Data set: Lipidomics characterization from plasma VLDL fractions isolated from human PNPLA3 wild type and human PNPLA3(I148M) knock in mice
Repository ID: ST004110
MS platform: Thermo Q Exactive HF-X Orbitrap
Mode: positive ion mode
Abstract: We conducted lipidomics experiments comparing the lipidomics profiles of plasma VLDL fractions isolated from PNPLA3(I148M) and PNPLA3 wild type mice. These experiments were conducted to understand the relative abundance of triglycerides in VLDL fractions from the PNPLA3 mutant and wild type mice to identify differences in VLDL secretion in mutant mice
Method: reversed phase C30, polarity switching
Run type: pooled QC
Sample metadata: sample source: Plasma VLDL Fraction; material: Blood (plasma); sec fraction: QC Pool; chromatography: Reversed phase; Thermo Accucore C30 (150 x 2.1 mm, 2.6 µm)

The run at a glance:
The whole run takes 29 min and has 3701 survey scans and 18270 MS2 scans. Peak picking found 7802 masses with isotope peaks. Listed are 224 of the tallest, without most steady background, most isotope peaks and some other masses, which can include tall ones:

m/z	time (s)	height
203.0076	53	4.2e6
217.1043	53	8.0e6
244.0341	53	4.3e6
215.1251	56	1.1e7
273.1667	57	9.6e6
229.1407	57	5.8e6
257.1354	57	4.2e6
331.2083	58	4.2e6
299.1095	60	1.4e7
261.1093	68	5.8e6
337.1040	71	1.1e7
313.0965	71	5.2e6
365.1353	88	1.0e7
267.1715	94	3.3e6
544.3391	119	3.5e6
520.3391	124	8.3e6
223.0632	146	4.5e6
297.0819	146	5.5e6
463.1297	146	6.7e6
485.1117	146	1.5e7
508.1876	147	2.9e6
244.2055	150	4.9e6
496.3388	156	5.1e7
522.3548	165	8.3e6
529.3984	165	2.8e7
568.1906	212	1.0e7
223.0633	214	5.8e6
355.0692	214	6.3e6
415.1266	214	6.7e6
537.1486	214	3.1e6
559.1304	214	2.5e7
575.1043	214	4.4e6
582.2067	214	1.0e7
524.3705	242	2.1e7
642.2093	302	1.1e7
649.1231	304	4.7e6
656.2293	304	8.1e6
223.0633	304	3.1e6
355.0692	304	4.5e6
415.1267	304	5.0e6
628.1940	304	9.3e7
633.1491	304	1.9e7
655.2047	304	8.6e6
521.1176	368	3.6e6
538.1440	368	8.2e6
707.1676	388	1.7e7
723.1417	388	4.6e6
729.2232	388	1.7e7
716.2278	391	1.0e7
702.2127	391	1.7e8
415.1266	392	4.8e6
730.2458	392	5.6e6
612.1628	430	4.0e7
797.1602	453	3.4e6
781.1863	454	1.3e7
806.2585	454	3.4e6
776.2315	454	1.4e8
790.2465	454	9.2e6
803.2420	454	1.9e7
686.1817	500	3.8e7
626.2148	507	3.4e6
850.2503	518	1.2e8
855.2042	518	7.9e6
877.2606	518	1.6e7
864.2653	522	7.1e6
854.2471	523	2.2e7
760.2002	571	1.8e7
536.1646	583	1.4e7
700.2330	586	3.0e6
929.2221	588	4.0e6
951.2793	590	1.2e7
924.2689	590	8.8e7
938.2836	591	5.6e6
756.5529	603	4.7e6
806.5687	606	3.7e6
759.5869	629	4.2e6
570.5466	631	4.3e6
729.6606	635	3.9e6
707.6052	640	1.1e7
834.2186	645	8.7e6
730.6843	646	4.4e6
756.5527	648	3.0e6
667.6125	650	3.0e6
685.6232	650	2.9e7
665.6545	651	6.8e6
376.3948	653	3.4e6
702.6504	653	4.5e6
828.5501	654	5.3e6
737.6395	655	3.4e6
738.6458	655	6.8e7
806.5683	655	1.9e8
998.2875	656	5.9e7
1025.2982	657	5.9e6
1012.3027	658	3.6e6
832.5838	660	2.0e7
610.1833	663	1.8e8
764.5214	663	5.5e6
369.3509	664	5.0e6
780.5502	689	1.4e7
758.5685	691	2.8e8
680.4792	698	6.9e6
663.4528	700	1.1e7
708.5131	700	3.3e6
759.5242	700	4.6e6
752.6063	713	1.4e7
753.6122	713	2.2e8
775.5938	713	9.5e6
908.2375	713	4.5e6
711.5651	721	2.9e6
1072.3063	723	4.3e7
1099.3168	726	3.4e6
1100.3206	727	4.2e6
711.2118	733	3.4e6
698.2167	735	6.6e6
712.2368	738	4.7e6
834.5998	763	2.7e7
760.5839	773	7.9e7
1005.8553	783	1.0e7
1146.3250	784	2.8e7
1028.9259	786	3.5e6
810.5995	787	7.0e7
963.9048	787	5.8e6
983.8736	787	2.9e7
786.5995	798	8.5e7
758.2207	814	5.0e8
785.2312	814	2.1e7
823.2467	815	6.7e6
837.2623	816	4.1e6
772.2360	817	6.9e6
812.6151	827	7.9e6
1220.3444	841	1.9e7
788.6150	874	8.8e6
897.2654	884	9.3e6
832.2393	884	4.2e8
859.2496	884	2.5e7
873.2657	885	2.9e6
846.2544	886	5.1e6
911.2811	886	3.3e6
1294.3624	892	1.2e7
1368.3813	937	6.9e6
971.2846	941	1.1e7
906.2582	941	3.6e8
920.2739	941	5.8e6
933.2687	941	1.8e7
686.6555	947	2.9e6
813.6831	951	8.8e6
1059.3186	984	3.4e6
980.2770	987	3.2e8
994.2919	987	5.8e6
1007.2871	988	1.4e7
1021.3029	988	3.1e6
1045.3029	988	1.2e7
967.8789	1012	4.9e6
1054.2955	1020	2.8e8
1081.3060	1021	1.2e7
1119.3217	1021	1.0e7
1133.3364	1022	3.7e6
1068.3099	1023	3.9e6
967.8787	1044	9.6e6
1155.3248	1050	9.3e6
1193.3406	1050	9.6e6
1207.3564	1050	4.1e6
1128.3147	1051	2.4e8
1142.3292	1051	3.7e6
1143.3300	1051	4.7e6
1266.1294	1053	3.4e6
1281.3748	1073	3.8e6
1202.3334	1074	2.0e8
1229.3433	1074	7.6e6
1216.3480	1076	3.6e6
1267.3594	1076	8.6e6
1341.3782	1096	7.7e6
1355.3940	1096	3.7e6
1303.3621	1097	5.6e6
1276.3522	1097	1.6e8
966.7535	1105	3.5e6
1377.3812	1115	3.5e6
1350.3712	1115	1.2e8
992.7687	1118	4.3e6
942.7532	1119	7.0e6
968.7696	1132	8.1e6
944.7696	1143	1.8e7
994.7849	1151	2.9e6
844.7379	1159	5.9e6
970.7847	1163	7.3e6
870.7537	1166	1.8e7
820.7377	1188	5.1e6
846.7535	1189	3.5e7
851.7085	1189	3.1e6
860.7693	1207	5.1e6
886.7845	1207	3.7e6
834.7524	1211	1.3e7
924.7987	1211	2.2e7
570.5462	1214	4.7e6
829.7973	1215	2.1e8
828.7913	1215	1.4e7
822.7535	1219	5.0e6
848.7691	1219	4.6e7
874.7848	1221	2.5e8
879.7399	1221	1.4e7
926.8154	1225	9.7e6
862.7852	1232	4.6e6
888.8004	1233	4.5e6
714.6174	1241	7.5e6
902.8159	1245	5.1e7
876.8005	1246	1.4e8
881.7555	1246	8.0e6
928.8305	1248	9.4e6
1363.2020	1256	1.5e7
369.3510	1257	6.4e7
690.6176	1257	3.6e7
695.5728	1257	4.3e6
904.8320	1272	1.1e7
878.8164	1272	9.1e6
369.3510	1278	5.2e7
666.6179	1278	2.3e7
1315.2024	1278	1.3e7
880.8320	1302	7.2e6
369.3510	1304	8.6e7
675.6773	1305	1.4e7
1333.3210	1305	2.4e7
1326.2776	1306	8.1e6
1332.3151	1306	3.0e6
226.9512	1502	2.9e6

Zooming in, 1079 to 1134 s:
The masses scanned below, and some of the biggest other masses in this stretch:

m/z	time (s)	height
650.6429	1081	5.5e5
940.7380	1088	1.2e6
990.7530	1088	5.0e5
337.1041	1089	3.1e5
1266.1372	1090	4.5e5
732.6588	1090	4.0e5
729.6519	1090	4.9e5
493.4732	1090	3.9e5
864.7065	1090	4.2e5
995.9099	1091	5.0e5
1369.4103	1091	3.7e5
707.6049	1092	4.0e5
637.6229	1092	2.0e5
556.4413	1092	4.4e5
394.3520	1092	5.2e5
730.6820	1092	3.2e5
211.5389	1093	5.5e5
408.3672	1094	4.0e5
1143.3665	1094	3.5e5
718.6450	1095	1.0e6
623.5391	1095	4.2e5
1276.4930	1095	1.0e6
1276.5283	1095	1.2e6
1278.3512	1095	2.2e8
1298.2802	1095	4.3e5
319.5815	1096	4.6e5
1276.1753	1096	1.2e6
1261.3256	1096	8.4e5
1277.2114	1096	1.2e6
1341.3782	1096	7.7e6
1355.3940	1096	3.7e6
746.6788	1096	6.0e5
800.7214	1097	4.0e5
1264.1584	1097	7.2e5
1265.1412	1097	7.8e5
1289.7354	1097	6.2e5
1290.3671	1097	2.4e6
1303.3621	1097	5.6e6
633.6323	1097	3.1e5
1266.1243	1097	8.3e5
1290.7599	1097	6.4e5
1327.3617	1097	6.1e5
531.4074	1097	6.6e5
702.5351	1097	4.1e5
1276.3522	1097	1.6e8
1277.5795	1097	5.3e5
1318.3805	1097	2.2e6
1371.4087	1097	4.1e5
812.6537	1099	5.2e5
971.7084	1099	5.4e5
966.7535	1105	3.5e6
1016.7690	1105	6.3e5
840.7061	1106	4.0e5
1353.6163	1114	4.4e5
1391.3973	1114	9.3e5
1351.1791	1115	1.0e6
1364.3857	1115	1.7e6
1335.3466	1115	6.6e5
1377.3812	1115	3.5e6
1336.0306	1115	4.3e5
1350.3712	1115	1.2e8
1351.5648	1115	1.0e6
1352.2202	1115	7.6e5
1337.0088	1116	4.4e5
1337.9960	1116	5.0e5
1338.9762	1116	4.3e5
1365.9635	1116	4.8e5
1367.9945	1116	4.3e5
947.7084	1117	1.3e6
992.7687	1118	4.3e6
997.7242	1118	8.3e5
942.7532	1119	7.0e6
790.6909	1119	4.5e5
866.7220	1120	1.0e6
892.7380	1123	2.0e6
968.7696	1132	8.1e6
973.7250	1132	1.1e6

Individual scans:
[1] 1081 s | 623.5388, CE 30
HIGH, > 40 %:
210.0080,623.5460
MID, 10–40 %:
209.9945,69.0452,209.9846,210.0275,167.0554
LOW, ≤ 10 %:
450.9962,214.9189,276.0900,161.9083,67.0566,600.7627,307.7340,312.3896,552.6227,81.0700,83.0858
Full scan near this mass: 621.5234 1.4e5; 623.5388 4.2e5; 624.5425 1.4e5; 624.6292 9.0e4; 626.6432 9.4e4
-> Low-mass fragments fit 83.0858 C6H11+, 81.0700 C6H9+, 69.0452 C3H5N2+. Formula: undetermined. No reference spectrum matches.

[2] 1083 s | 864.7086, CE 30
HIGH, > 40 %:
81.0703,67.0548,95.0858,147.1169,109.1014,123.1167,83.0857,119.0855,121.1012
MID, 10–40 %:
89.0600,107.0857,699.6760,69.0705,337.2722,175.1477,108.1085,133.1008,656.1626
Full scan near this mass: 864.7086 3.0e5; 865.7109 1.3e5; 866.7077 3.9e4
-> Low-mass fragments fit 147.1169 C11H15+, 123.1167 C9H15+, 121.1012 C9H13+, 119.0855 C9H11+, 109.1014 C8H13+, 107.0857 C8H11+, 95.0858 C7H11+, 89.0600 C4H9O2+, 83.0857 C6H11+, 81.0703 C6H9+, 67.0548 C5H7+. Commonly read as 89.0600 (polyethylene glycol unit), though other structures fit. Formula: undetermined. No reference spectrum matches.

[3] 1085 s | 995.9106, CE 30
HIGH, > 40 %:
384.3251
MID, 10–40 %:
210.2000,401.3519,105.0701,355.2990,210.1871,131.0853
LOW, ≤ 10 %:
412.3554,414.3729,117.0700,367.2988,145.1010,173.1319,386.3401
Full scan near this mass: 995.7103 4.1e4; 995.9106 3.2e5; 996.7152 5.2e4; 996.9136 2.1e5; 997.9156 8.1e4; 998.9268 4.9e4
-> Low-mass fragments fit 145.1010 C11H13+, 131.0853 C10H11+, 117.0700 C9H9+, 105.0701 C8H9+. Formula: undetermined. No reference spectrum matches.

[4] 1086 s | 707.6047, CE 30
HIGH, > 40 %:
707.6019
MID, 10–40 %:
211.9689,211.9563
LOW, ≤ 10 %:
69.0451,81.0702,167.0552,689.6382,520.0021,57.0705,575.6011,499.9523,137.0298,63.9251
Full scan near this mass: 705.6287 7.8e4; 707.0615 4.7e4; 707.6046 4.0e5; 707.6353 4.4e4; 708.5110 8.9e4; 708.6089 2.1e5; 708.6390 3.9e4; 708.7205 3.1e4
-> Low-mass fragments fit 81.0702 C6H9+, 69.0451 C3H5N2+. Formula: undetermined. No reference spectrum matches.

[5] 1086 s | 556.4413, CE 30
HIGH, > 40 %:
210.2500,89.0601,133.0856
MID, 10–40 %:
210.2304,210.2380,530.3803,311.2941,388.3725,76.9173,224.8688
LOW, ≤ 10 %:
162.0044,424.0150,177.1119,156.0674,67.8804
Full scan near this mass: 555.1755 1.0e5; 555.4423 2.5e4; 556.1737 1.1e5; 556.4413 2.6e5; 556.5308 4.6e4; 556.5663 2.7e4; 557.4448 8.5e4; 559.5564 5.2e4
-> C28H62NO9+; most likely C28H58O9 as [M+NH4]+. No structure assigned. Much of the strong signal is not assigned to this ion.

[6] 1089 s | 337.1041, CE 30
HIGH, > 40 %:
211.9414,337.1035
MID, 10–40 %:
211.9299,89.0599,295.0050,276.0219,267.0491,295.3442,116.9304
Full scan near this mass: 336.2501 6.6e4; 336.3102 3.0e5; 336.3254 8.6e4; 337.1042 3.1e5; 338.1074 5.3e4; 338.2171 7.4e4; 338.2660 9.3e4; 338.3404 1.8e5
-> The ion is C18H18NaO5+. Another ion of the same compound would help confirm this. Much of the strong signal is not assigned to this ion.

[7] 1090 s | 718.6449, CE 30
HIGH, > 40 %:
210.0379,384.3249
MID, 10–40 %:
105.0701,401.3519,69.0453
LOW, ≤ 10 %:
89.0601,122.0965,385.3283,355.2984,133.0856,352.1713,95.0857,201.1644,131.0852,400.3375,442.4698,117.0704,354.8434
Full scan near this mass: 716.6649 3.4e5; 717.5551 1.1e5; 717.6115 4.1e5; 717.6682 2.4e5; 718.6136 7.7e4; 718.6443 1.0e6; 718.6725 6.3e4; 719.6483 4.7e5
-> Low-mass fragments fit 133.0856 C6H13O3+, 131.0852 C10H11+, 122.0965 C8H12N+, 117.0704 C9H9+, 105.0701 C8H9+, 95.0857 C7H11+, 89.0601 C4H9O2+, 69.0453 C3H5N2+. Formula: undetermined. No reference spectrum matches.

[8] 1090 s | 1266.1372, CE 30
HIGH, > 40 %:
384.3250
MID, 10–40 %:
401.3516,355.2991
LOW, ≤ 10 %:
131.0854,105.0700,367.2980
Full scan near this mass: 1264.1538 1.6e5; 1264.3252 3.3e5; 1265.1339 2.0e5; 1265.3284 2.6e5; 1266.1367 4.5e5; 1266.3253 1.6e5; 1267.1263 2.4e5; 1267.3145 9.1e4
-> Low-mass fragments fit 131.0854 C10H11+, 105.0700 C8H9+. Formula: undetermined. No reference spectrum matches.

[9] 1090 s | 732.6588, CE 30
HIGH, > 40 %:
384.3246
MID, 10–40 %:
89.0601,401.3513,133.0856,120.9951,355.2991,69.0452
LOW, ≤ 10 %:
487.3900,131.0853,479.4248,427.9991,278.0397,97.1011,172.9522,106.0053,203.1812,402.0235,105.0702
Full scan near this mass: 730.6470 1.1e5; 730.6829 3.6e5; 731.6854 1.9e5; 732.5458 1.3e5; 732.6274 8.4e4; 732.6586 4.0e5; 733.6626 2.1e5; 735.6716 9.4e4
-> Low-mass fragments fit 133.0856 C6H13O3+, 131.0853 C10H11+, 105.0702 C8H9+, 97.1011 C7H13+, 89.0601 C4H9O2+, 69.0452 C3H5N2+. Commonly read as 133.0856 (polyethylene glycol unit), 89.0601 (polyethylene glycol unit), though other structures fit. Formula: undetermined. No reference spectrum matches.

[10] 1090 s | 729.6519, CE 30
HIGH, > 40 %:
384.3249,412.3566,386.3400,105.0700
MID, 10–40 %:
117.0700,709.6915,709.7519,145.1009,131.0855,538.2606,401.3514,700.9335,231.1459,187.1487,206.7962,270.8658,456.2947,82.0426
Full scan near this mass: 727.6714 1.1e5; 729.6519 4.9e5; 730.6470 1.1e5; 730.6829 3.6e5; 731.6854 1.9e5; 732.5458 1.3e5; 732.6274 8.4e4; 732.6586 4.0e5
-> Low-mass fragments fit 145.1009 C11H13+, 131.0855 C10H11+, 117.0700 C9H9+, 105.0700 C8H9+. Formula: undetermined. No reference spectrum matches.

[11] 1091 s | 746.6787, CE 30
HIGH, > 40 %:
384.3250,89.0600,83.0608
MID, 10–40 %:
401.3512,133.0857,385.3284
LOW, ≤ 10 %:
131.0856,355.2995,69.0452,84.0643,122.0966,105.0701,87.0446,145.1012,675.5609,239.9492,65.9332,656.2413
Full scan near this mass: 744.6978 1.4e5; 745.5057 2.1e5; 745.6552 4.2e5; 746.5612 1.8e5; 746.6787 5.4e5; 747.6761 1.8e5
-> Low-mass fragments fit 133.0857 C6H13O3+, 131.0856 C10H11+, 122.0966 C8H12N+, 105.0701 C8H9+, 89.0600 C4H9O2+, 83.0608 C4H7N2+, 69.0452 C3H5N2+. Commonly read as 133.0857 (polyethylene glycol unit), 89.0600 (polyethylene glycol unit), though other structures fit. Formula: undetermined. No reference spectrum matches.

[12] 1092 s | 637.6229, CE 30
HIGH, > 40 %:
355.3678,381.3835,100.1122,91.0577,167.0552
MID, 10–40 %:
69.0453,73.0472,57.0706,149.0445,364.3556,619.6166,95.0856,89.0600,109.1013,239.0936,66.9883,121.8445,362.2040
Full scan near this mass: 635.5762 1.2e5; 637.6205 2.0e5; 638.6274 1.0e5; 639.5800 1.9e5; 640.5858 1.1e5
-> Best ion formula, uncertain: C40H81N2O3+.

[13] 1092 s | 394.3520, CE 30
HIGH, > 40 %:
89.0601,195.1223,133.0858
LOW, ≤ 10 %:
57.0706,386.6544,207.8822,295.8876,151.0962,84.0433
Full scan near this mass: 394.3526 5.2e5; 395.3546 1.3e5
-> C21H48NO5+; most likely C21H44O5 as [M+NH4]+. No structure assigned. Likely class: Organooxygen compounds.
Peak formulas, by exact mass: 57.0706: C4H9+ | 151.0962: C6H15O4+ | 195.1223: C8H19O5+
Ranked candidates for C21H44O5 [M+NH4]+: 2-[2-[2-(2-tridecoxyethoxy)ethoxy]ethoxy]ethanol, CCCCCCCCCCCCCOCCOCCOCCOCCO, p=0.09 | 2-[2-[2-(2-tridecan-7-yloxyethoxy)ethoxy]ethoxy]ethanol, CCCCCCC(CCCCCC)OCCOCCOCCOCCO, p=0.06 | CCCCCCCCCCCC(C)OCCOCCOCCOCCO (in silico), p=0.04 | other, p=0.81

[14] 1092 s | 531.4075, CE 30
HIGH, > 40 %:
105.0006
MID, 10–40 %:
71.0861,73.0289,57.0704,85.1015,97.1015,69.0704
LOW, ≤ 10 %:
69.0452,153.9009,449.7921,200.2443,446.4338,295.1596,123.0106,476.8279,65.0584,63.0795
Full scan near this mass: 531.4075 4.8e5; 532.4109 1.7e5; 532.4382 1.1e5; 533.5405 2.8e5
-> [M+H]+ of C30H58O5S; probably CCCCCCCCCCCCOC(=O)CCSCCC(=O)OCCCCCCC(O)CCCCC or a near isomer. Likely class: Carboxylic acids and derivatives.
Peak formulas, by exact mass: 57.0704: C4H9+ | 69.0704: C5H9+ | 71.0861: C5H11+ | 73.0289: C3H5O2+ | 85.1015: C6H13+ | 97.1015: C7H13+ | 105.0006: C3H5O2S+ | 123.0106: C3H7O3S+

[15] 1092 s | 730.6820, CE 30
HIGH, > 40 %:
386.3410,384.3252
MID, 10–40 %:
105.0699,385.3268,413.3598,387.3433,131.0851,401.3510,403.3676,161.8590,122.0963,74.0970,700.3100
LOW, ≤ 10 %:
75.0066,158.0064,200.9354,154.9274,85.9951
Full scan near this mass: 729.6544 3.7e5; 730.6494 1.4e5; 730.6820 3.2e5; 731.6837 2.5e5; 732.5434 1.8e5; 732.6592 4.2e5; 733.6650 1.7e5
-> Low-mass fragments fit 122.0963 C8H12N+, 105.0699 C8H9+, 74.0970 C4H12N+. Formula: undetermined. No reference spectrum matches.

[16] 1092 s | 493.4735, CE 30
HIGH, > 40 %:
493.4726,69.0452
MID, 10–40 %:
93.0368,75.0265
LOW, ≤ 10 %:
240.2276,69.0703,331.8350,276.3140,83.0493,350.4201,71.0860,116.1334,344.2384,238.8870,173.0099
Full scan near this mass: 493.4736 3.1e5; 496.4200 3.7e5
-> Low-mass fragments fit 83.0493 C5H7O+, 71.0860 C5H11+, 69.0703 C5H9+, 69.0452 C3H5N2+. Formula: undetermined. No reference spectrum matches.

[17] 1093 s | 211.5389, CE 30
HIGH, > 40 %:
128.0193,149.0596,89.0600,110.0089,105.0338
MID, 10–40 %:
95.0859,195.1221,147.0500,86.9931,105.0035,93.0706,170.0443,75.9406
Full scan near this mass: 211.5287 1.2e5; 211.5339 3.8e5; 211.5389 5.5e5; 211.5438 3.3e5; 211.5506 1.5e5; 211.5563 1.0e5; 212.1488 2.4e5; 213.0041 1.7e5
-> Formula: undetermined. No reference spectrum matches. The spectrum may be mixed.

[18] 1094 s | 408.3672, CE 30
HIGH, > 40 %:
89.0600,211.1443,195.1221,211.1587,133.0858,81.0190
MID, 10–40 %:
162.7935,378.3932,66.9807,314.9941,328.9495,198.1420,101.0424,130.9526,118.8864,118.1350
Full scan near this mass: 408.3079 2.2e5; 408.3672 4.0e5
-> Best ion formula, uncertain: C22H50NO5+. This spectrum alone may not be enough to confirm it.

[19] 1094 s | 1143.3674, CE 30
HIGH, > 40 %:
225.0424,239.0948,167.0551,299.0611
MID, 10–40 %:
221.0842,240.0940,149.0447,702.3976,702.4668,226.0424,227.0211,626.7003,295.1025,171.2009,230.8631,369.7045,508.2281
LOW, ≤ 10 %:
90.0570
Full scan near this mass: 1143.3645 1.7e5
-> Reads as siloxane background ion.

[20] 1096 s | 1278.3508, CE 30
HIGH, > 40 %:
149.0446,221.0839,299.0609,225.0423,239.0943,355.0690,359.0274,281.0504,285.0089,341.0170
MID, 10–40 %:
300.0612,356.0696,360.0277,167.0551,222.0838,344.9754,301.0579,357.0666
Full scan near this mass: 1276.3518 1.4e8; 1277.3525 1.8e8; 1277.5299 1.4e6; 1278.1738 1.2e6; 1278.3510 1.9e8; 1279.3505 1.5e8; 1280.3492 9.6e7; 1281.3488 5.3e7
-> Low-mass fragments fit 149.0446 C5H9O5+. Formula: undetermined. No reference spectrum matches.

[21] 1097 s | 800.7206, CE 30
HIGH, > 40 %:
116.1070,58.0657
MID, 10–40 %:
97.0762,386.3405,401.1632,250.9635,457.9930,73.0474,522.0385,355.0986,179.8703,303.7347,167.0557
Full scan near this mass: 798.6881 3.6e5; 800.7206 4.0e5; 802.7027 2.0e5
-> Low-mass fragments fit 116.1070 C6H14NO+, 97.0762 C5H9N2+. Formula: undetermined. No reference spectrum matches.

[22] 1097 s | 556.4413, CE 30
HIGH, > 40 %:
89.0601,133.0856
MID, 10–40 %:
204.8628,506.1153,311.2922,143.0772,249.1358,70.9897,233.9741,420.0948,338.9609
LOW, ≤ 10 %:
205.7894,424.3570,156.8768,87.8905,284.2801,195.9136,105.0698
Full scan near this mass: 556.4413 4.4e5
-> C28H62NO9+; most likely C28H58O9 as [M+NH4]+. No structure assigned. Likely class: Organooxygen compounds.
Peak formulas, by exact mass: 89.0601: C4H9O2+ | 105.0698: C8H9+ | 133.0856: C6H13O3+
Ranked candidates for C28H58O9 [M+NH4]+: Octaethylene glycol monododecyl ether, CCCCCCCCCCCCOCCOCCOCCOCCOCCOCCOCCOCCO, p=0.45 | CCCCCCOCCOCCOCCOCCOCCOCCOCCOCCOCCCCCC, p=0.03 | other, p=0.52

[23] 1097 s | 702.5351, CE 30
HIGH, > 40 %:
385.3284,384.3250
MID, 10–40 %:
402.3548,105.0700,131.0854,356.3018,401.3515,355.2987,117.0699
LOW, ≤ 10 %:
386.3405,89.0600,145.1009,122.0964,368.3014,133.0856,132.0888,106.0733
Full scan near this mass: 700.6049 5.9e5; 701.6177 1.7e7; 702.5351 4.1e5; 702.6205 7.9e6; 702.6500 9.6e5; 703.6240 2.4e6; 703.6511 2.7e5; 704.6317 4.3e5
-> Best ion formula, uncertain: C35H76NO12+. This spectrum alone may not be enough to confirm it. The spectrum may be mixed.

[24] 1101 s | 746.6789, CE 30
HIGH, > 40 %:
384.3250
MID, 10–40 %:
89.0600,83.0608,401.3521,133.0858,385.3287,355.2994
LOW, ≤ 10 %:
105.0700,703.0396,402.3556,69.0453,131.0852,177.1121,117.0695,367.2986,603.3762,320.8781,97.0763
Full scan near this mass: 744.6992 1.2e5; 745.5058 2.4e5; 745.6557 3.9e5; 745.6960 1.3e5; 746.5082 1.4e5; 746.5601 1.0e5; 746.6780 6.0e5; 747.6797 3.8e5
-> Low-mass fragments fit 133.0858 C6H13O3+, 131.0852 C10H11+, 105.0700 C8H9+, 89.0600 C4H9O2+, 83.0608 C4H7N2+. Commonly read as 133.0858 (polyethylene glycol unit), 89.0600 (polyethylene glycol unit), though other structures fit. Formula: undetermined. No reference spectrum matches.

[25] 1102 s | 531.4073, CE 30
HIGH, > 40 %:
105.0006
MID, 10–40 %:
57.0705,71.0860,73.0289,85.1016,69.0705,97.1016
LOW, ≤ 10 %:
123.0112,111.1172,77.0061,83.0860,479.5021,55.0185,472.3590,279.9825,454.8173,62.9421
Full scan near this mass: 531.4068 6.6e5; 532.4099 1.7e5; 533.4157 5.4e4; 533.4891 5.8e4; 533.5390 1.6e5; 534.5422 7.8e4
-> [M+H]+ of C30H58O5S; probably CCCCCCCCCCCCOC(=O)CCSCCC(=O)OCCCCCCC(O)CCCCC or a near isomer. Likely class: Carboxylic acids and derivatives.
Peak formulas, by exact mass: 55.0185: C3H3O+ | 57.0705: C4H9+ | 69.0705: C5H9+ | 71.0860: C5H11+ | 73.0289: C3H5O2+ | 77.0061: C2H5OS+ | 83.0860: C6H11+ | 85.1016: C6H13+ | 97.1016: C7H13+ | 105.0006: C3H5O2S+ | 111.1172: C8H15+ | 123.0112: C3H7O3S+

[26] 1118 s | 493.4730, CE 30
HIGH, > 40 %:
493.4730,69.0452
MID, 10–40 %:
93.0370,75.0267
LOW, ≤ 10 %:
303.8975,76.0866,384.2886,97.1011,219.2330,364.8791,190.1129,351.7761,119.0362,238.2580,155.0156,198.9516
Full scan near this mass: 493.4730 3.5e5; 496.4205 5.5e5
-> Low-mass fragments fit 97.1011 C7H13+, 76.0866 C2H10N3+, 69.0452 C3H5N2+. Formula: undetermined. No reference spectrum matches.

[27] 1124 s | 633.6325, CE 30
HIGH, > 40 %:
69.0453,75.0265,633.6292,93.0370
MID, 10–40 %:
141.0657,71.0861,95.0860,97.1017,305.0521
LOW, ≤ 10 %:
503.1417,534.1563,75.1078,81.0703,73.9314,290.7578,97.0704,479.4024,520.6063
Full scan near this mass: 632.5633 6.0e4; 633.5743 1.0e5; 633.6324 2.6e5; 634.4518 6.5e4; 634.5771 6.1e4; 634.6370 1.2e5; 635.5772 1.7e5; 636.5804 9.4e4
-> Low-mass fragments fit 141.0657 C6H9N2O2+, 97.1017 C7H13+, 95.0860 C7H11+, 81.0703 C6H9+, 71.0861 C5H11+, 69.0453 C3H5N2+. Formula: undetermined. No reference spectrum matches.

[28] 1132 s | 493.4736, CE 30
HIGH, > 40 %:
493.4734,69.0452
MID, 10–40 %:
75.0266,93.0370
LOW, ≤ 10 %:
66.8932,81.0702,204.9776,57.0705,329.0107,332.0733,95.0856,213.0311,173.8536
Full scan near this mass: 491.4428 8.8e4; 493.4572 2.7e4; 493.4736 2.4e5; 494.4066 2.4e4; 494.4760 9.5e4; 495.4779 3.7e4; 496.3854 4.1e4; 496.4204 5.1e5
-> Low-mass fragments fit 95.0856 C7H11+, 81.0702 C6H9+, 69.0452 C3H5N2+. Formula: undetermined. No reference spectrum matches.

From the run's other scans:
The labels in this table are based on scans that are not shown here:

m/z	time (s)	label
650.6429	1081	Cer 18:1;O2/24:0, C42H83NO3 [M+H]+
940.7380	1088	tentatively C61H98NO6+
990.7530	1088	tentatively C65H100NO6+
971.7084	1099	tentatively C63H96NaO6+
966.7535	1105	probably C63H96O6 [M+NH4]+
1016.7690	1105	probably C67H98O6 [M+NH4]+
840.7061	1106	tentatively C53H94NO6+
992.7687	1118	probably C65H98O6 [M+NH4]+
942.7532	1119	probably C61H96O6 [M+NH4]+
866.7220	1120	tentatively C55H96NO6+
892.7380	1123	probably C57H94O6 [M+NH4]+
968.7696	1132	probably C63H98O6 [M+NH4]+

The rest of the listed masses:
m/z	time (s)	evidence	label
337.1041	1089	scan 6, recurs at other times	probably C18H18NaO5+ (the spectrum may be mixed) (perhaps background, or a peak's tail)
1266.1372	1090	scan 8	no label
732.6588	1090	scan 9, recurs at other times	no label (perhaps background, or a peak's tail)
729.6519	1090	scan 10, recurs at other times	no label (perhaps background, or a peak's tail)
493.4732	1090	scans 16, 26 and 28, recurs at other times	no label (perhaps background, or a peak's tail)
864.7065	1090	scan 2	no label
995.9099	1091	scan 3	no label
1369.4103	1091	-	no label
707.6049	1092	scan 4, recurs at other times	no label (perhaps background, or a peak's tail)
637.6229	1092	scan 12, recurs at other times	tentatively C40H81N2O3+ (perhaps background, or a peak's tail)
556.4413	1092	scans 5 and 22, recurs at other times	probably C28H58O9 [M+NH4]+ (the spectrum may be mixed) (perhaps background, or a peak's tail)
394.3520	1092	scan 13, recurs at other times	probably C21H44O5 [M+NH4]+ (perhaps background, or a peak's tail)
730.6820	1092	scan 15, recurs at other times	no label (perhaps background, or a peak's tail)
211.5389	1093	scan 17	no label
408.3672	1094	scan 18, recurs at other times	tentatively C22H50NO5+ (perhaps background, or a peak's tail)
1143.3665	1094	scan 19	probably a siloxane background ion
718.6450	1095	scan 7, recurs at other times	no label (perhaps background, or a peak's tail)
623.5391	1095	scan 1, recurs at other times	no label (perhaps background, or a peak's tail)
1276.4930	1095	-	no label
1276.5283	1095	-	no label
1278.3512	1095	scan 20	no label
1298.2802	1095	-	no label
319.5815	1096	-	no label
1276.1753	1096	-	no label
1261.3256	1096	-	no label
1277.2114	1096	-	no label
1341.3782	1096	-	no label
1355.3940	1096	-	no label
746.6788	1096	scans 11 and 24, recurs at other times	no label (perhaps background, or a peak's tail)
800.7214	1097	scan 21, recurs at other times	no label (perhaps background, or a peak's tail)
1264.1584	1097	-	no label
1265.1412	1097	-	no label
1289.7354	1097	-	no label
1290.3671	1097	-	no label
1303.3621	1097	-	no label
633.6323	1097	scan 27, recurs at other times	no label (perhaps background, or a peak's tail)
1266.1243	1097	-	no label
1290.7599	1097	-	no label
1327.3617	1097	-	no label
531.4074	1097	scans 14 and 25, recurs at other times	likely CCCCCCCCCCCCOC(=O)CCSCCC(=O)OCCCCCCC(O)CCCCC or an isomer, C30H58O5S [M+H]+, usually a lab contaminant (perhaps background, or a peak's tail)
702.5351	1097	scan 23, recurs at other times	tentatively C35H76NO12+ (the spectrum may be mixed) (perhaps background, or a peak's tail)
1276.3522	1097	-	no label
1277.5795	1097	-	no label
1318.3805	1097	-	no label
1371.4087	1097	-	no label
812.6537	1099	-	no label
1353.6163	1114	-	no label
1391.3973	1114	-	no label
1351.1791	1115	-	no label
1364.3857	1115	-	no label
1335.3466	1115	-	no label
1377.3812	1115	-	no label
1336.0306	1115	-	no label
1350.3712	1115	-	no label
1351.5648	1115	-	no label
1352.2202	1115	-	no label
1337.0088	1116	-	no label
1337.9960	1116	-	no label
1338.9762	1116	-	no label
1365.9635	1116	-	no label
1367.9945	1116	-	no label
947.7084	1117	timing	probably [M+Na]+ of the molecule that gives 942.7532 (C61H96O6)
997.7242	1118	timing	probably [M+Na]+ of the molecule that gives 992.7687 (C65H98O6)
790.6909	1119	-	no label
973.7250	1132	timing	probably [M+Na]+ of the molecule that gives 968.7696 (C63H98O6)

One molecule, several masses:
- At 1118 s, 2 masses probably come from one molecule, C65H98O6: 992.7687 [M+NH4]+ and 997.7242 [M+Na]+.
- At 1119 s, 2 masses probably come from one molecule, C61H96O6: 942.7532 [M+NH4]+ and 947.7084 [M+Na]+.
- At 1132 s, 2 masses probably come from one molecule, C63H98O6: 968.7696 [M+NH4]+ and 973.7250 [M+Na]+.